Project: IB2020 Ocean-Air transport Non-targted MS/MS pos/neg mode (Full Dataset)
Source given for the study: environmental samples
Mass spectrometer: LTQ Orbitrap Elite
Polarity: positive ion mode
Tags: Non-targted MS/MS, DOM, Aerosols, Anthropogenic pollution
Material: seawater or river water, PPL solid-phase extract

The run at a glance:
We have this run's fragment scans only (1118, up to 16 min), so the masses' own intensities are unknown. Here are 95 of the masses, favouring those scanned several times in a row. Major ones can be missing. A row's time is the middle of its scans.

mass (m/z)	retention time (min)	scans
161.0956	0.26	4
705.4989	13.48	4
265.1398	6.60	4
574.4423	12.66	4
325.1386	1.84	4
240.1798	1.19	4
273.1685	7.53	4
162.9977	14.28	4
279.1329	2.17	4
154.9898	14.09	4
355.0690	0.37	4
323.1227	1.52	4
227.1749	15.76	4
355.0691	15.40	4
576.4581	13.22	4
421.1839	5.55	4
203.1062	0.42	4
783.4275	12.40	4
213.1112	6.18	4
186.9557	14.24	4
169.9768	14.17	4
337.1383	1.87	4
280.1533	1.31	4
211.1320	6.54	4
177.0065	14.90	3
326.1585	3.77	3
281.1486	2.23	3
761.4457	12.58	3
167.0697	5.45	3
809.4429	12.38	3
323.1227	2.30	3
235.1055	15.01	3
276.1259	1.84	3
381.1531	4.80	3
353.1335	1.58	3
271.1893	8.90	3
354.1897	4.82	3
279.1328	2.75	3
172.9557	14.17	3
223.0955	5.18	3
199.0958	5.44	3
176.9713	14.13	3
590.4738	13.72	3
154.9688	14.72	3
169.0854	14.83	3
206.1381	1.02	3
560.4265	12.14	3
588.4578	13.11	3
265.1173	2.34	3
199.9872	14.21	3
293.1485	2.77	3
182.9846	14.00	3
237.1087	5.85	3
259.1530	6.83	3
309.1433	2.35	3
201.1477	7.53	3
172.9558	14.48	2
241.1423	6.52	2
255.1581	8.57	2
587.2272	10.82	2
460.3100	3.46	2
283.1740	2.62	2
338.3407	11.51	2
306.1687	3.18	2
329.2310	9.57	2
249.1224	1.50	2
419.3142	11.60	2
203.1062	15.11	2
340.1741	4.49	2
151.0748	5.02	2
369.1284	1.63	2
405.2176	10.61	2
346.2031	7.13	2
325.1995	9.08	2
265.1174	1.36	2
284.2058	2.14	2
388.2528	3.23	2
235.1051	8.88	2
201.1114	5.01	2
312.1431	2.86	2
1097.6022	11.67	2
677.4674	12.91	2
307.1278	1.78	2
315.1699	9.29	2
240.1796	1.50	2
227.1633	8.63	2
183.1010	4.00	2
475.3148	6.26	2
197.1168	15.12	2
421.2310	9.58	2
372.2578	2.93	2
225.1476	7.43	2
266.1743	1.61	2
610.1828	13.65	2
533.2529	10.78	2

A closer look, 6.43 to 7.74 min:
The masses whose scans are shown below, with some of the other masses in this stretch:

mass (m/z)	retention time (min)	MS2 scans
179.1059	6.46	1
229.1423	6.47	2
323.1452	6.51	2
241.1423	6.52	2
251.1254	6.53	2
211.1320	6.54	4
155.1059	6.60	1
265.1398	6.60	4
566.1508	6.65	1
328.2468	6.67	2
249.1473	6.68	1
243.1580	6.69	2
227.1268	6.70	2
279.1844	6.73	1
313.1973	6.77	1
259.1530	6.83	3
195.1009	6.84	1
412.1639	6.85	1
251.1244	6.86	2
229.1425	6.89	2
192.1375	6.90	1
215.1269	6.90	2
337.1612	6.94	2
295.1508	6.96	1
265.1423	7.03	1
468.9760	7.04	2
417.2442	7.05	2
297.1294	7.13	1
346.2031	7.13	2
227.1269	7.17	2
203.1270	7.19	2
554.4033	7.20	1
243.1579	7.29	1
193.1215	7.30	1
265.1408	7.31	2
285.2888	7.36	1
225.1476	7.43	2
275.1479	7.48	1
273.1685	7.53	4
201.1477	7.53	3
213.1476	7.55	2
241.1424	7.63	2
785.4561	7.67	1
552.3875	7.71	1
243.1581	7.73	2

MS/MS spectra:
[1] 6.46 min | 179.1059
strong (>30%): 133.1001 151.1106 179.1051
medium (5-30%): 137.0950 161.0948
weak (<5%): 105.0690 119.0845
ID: Composition C11H15O2+; not identified further. Confidence 1.00.
Peak assignments: 105.0690: C8H9+ loss of C3H6O2 | 119.0845: C9H11+ loss of C2H4O2 | 133.1001: C10H13+ loss of CH2O2 | 137.0950: C9H13O+ loss of C2H2O | 151.1106: C10H15O+ loss of CO | 161.0948: C11H13O+ loss of H2O | 179.1051: precursor

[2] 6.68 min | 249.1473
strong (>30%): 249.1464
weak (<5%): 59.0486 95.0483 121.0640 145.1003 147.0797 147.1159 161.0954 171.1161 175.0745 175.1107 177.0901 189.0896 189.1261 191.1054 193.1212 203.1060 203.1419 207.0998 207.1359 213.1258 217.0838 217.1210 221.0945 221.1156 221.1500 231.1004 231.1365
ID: Composition C15H21O3+; not identified further. Confidence 1.00.
Peak assignments: 59.0486: C3H7O+ | 95.0483: C6H7O+ | 121.0640: C8H9O+ | 145.1003: C11H13+ | 147.0797: C10H11O+ | 147.1159: C11H15+ | 161.0954: C11H13O+ loss of C4H8O2 | 171.1161: C13H15+ loss of C2H6O3 | 175.0745: C11H11O2+ loss of C4H10O | 175.1107: C12H15O+ loss of C3H6O2 | 177.0901: C11H13O2+ loss of C4H8O | 189.0896: C12H13O2+ loss of C3H8O | 189.1261: C13H17O+ loss of C2H4O2 | 191.1054: C12H15O2+ loss of C3H6O | 193.1212: C12H17O2+ loss of C3H4O | 203.1060: C13H15O2+ loss of C2H6O | 203.1419: C14H19O+ loss of CH2O2 | 207.0998: C12H15O3+ loss of C3H6 | 207.1359: C13H19O2+ loss of C2H2O | 213.1258: C15H17O+ loss of 2 H2O | 217.1210: C14H17O2+ loss of CH4O | 221.1156: C13H17O3+ loss of C2H4 | 231.1365: C15H19O2+ loss of H2O | 249.1464: precursor

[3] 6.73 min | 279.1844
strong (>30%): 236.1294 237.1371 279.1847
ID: Ion C19H23N2+, likely [M+H]+ of C19H22N2; structure open. Confidence 0.89.
Structure candidates for C19H22N2 [M+H]+, most likely first: CCN(c1ccc(-c2cc3ccccc3[nH]2)cc1)C(C)C (in silico): 0.10 | something else: 0.90
Peak assignments: 236.1294: C16H16N2+• | 237.1371: C16H17N2+ loss of C3H6 | 279.1847: precursor

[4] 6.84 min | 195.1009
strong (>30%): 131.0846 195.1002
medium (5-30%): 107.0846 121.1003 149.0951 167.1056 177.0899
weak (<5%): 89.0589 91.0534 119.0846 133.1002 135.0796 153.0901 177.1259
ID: Composition C11H15O3+; not identified further. Confidence 1.00.
Peak assignments: 91.0534: C7H7+ | 107.0846: C8H11+ loss of C3H4O3 | 119.0846: C9H11+ loss of C2H4O3 | 121.1003: C9H13+ loss of C2H2O3 | 131.0846: C10H11+ loss of CH2O2 + H2O | 133.1002: C10H13+ loss of CH2O3 | 135.0796: C9H11O+ loss of C2H4O2 | 149.0951: C10H13O+ loss of CH2O2 | 153.0901: C9H13O2+ loss of C2H2O | 167.1056: C10H15O2+ loss of CO | 177.0899: C11H13O2+ loss of H2O | 195.1002: precursor

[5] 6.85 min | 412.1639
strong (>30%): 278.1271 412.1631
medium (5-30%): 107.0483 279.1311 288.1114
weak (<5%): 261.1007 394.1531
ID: Neutral formula C25H21N3O3 ([M+H]+); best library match Coelenteramide, SMILES OC(Cc1ccc(O)cc1)=Nc1ncc(-c2ccc(O)cc2)nc1Cc1ccccc1.
Peak assignments: 107.0483: C7H7O+ hydroxybenzyl | 261.1007: C17H13N2O+ (*c1ncc(-c2ccc(O)cc2)nc1Cc1ccccc1) | 278.1271: C17H16N3O+ | 288.1114: C18H14N3O+ | 394.1531: C25H20N3O2+ loss of H2O | 412.1631: precursor

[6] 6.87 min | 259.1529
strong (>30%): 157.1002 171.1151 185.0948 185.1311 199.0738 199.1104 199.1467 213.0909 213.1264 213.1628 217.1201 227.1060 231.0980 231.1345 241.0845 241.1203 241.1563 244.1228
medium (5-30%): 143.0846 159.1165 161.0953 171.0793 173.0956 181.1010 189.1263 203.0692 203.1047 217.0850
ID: Best ion formula, uncertain: C13H23O5+. This ion alone may not settle the call.

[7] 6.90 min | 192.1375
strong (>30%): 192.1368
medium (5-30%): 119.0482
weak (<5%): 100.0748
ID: Composition C12H18NO+; not identified further. Confidence 1.00. Likely class: Benzene and substituted derivatives.
Peak assignments: 100.0748: C5H10NO+ loss of C7H8 | 119.0482: C8H7O+ loss of C4H11N | 192.1368: precursor

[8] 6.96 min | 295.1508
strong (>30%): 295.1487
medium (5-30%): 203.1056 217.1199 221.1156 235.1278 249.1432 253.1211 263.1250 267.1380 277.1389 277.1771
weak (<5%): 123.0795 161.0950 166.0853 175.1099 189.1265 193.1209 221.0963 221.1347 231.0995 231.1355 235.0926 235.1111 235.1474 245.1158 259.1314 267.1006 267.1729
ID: Best ion formula, uncertain: C14H24NaO5+. A better scan would help confirm this.

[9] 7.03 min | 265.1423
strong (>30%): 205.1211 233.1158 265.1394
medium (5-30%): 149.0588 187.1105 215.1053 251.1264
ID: Composition C15H21O4+; not identified further. Confidence 1.00.
Peak assignments: 149.0588: C9H9O2+ | 187.1105: C13H15O+ loss of C2H6O3 | 205.1211: C13H17O2+ loss of C2H4O2 | 215.1053: C14H15O2+ | 233.1158: C14H17O3+ loss of CH4O | 251.1264: C14H19O4+ loss of CH2 | 265.1394: precursor

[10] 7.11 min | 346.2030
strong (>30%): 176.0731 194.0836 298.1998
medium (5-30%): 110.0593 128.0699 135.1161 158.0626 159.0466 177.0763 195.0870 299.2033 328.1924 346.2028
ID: Best ion formula, uncertain: C17H32NO4S+. Confidence 0.87.
Peak assignments: 110.0593: C6H8NO+ | 128.0699: C6H10NO2+ | 135.1161: C10H15+ | 158.0626: C7H12NOS+ | 159.0466: C7H11O2S+ | 176.0731: C7H14NO2S+ | 194.0836: C7H16NO3S+ | 298.1998: C16H28NO4+ loss of CH4S | 328.1924: C17H30NO3S+ loss of H2O | 346.2028: precursor

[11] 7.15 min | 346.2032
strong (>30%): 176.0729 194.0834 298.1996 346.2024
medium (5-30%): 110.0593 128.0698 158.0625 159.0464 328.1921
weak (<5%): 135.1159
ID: Best ion formula, uncertain: C17H32NO4S+. Confidence 0.87.
Peak assignments: 110.0593: C6H8NO+ | 128.0698: C6H10NO2+ | 135.1159: C10H15+ | 158.0625: C7H12NOS+ | 159.0464: C7H11O2S+ | 176.0729: C7H14NO2S+ | 194.0834: C7H16NO3S+ | 298.1996: C16H28NO4+ loss of CH4S | 328.1921: C17H30NO3S+ loss of H2O | 346.2024: precursor

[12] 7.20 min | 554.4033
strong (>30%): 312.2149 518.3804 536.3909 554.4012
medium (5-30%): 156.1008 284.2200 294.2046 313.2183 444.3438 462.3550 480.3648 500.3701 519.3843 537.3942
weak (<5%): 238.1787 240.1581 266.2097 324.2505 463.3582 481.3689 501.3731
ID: Ion C31H56NO7+, likely [M+H]+ of C31H55NO7; structure open. Confidence 0.75.
Peak assignments: 156.1008: C8H14NO2+ | 238.1787: C14H24NO2+ | 240.1581: C13H22NO3+ | 266.2097: C16H28NO2+ | 284.2200: C16H30NO3+ | 294.2046: C17H28NO3+ | 312.2149: C17H30NO4+ | 324.2505: C19H34NO3+ | 444.3438: C28H46NO3+ | 462.3550: C28H48NO4+ loss of C3H8O3 | 480.3648: C28H50NO5+ loss of C3H6O2 | 500.3701: C31H50NO4+ loss of 3 H2O | 518.3804: C31H52NO5+ loss of 2 H2O | 536.3909: C31H54NO6+ loss of H2O | 554.4012: precursor

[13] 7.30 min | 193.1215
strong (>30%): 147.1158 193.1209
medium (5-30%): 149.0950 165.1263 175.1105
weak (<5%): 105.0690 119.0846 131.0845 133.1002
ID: Composition C12H17O2+; not identified further. Confidence 1.00.
Peak assignments: 105.0690: C8H9+ loss of C4H8O2 | 119.0846: C9H11+ loss of C3H6O2 | 131.0845: C10H11+ loss of C2H6O2 | 133.1002: C10H13+ loss of C2H4O2 | 147.1158: C11H15+ loss of CH2O2 | 149.0950: C10H13O+ loss of C2H4O | 165.1263: C11H17O+ loss of CO | 175.1105: C12H15O+ loss of H2O | 193.1209: precursor

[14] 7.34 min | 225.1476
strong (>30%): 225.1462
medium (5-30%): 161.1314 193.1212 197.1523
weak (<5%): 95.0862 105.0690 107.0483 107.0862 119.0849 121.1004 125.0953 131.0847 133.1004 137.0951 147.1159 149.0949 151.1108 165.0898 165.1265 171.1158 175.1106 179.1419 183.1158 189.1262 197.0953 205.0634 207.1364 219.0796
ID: Composition C13H21O3+; not identified further. Confidence 1.00.
Peak assignments: 105.0690: C8H9+ | 107.0483: C7H7O+ | 119.0849: C9H11+ | 121.1004: C9H13+ | 125.0953: C8H13O+ | 131.0847: C10H11+ | 133.1004: C10H13+ loss of C3H8O3 | 137.0951: C9H13O+ loss of C4H8O2 | 147.1159: C11H15+ loss of C2H6O3 | 149.0949: C10H13O+ loss of C3H8O2 | 151.1108: C10H15O+ loss of C3H6O2 | 161.1314: C12H17+ loss of CH2O2 + H2O | 165.0898: C10H13O2+ loss of C3H8O | 165.1265: C11H17O+ loss of C2H4O2 | 171.1158: C13H15+ loss of 3 H2O | 175.1106: C12H15O+ | 179.1419: C12H19O+ loss of CH2O2 | 189.1262: C13H17O+ loss of 2 H2O | 193.1212: C12H17O2+ loss of CH4O | 197.1523: C12H21O2+ loss of CO | 207.1364: C13H19O2+ loss of H2O | 225.1462: precursor

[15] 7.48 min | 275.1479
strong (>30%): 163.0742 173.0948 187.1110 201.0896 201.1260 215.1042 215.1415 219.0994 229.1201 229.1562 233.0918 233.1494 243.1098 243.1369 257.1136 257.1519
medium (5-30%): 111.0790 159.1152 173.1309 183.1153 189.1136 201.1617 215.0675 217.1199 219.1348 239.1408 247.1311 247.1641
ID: Best ion formula, uncertain: C13H23O6+. This ion alone may not settle the call.

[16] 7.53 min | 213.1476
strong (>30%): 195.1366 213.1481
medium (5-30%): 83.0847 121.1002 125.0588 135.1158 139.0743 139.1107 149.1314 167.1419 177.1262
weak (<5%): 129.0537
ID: Ion C12H21O3+, likely [M+H]+ of C12H20O3; structure open. Confidence 0.92.
Peak assignments: 83.0847: C6H11+ | 121.1002: C9H13+ loss of C3H8O3 | 125.0588: C7H9O2+ loss of C5H12O | 129.0537: C6H9O3+ loss of C6H12 | 135.1158: C10H15+ loss of C2H6O3 | 139.0743: C8H11O2+ loss of C4H10O | 139.1107: C9H15O+ loss of C3H6O2 | 149.1314: C11H17+ loss of CH2O2 + H2O | 167.1419: C11H19O+ loss of CH2O2 | 177.1262: C12H17O+ loss of 2 H2O | 195.1366: C12H19O2+ loss of H2O | 213.1481: precursor

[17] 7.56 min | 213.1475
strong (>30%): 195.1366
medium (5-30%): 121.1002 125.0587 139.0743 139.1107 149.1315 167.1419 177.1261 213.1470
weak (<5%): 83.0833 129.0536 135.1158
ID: Ion C12H21O3+, likely [M+H]+ of C12H20O3; structure open. Confidence 0.92.
Peak assignments: 121.1002: C9H13+ loss of C3H8O3 | 125.0587: C7H9O2+ loss of C5H12O | 129.0536: C6H9O3+ loss of C6H12 | 135.1158: C10H15+ loss of C2H6O3 | 139.0743: C8H11O2+ loss of C4H10O | 139.1107: C9H15O+ loss of C3H6O2 | 149.1315: C11H17+ loss of CH2O2 + H2O | 167.1419: C11H19O+ loss of CH2O2 | 177.1261: C12H17O+ loss of 2 H2O | 195.1366: C12H19O2+ loss of H2O | 213.1470: precursor

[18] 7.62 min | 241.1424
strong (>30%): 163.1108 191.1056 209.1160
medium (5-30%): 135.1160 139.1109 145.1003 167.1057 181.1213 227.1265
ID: Composition C13H21O4+; not identified further. Confidence 1.00.
Peak assignments: 135.1160: C10H15+ | 139.1109: C9H15O+ | 145.1003: C11H13+ | 163.1108: C11H15O+ loss of C2H6O3 | 167.1057: C10H15O2+ loss of C3H6O2 | 181.1213: C11H17O2+ loss of C2H4O2 | 191.1056: C12H15O2+ | 209.1160: C12H17O3+ loss of CH4O | 227.1265: C12H19O4+ loss of CH2

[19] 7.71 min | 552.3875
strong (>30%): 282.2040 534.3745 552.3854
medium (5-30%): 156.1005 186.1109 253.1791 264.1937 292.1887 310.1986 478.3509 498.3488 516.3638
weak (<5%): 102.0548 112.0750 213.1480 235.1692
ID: Composition C31H54NO7+; not identified further. Confidence 0.94.
Peak assignments: 102.0548: C4H8NO2+ | 112.0750: C6H10NO+ | 156.1005: C8H14NO2+ | 186.1109: C9H16NO3+ | 264.1937: C16H26NO2+ | 282.2040: C16H28NO3+ | 292.1887: C17H26NO3+ | 310.1986: C17H28NO4+ | 516.3638: C31H50NO5+ loss of 2 H2O | 534.3745: C31H52NO6+ loss of H2O | 552.3854: precursor

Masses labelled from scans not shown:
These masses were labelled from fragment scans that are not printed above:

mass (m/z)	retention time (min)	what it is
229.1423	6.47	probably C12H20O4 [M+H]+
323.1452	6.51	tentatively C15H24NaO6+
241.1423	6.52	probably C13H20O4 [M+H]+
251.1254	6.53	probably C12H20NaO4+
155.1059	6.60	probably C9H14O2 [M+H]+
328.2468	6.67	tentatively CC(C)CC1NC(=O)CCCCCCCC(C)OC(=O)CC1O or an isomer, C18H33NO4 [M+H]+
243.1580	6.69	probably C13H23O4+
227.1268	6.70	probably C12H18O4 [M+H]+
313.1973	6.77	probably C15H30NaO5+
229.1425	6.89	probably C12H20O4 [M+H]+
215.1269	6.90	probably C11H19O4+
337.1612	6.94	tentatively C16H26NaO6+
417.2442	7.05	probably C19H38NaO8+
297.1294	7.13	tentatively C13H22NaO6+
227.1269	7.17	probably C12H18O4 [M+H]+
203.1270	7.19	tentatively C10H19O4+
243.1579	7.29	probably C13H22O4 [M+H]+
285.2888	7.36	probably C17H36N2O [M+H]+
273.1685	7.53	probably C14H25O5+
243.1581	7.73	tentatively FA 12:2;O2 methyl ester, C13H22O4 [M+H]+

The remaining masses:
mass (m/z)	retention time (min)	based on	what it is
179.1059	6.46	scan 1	C11H15O2+
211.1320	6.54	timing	probably [M+H-H2O]+ of the molecule that gives 229.1423 (C12H20O4)
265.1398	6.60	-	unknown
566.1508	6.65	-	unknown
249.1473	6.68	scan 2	C15H21O3+
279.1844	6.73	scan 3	probably C19H22N2 [M+H]+
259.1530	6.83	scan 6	tentatively C13H23O5+
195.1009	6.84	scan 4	C11H15O3+
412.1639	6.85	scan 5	putatively Coelenteramide, C25H21N3O3 [M+H]+
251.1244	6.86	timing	probably [M+Na]+ of the molecule that gives 229.1425 (C12H20O4)
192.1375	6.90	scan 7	C12H18NO+
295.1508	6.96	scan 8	tentatively C14H24NaO5+
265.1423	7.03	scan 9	C15H21O4+
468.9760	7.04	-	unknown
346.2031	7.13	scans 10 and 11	tentatively C17H32NO4S+
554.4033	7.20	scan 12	probably C31H55NO7 [M+H]+
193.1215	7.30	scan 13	C12H17O2+
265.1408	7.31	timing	probably [M+Na]+ of the molecule that gives 243.1579 (C13H22O4)
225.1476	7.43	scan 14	C13H21O3+
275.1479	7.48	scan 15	tentatively C13H23O6+
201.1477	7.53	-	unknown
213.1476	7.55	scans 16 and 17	probably C12H20O3 [M+H]+
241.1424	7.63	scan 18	C13H21O4+
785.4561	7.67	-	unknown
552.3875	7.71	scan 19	C31H54NO7+

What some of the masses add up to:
- At 6.47 min, 2 masses probably come from one molecule, C12H20O4: 229.1423 [M+H]+ and 211.1320 [M+H-H2O]+.
- At 6.89 min, 2 masses probably come from one molecule, C12H20O4: 229.1425 [M+H]+ and 251.1244 [M+Na]+.
- At 7.29 min, 2 masses probably come from one molecule, C13H22O4: 243.1579 [M+H]+ and 265.1408 [M+Na]+.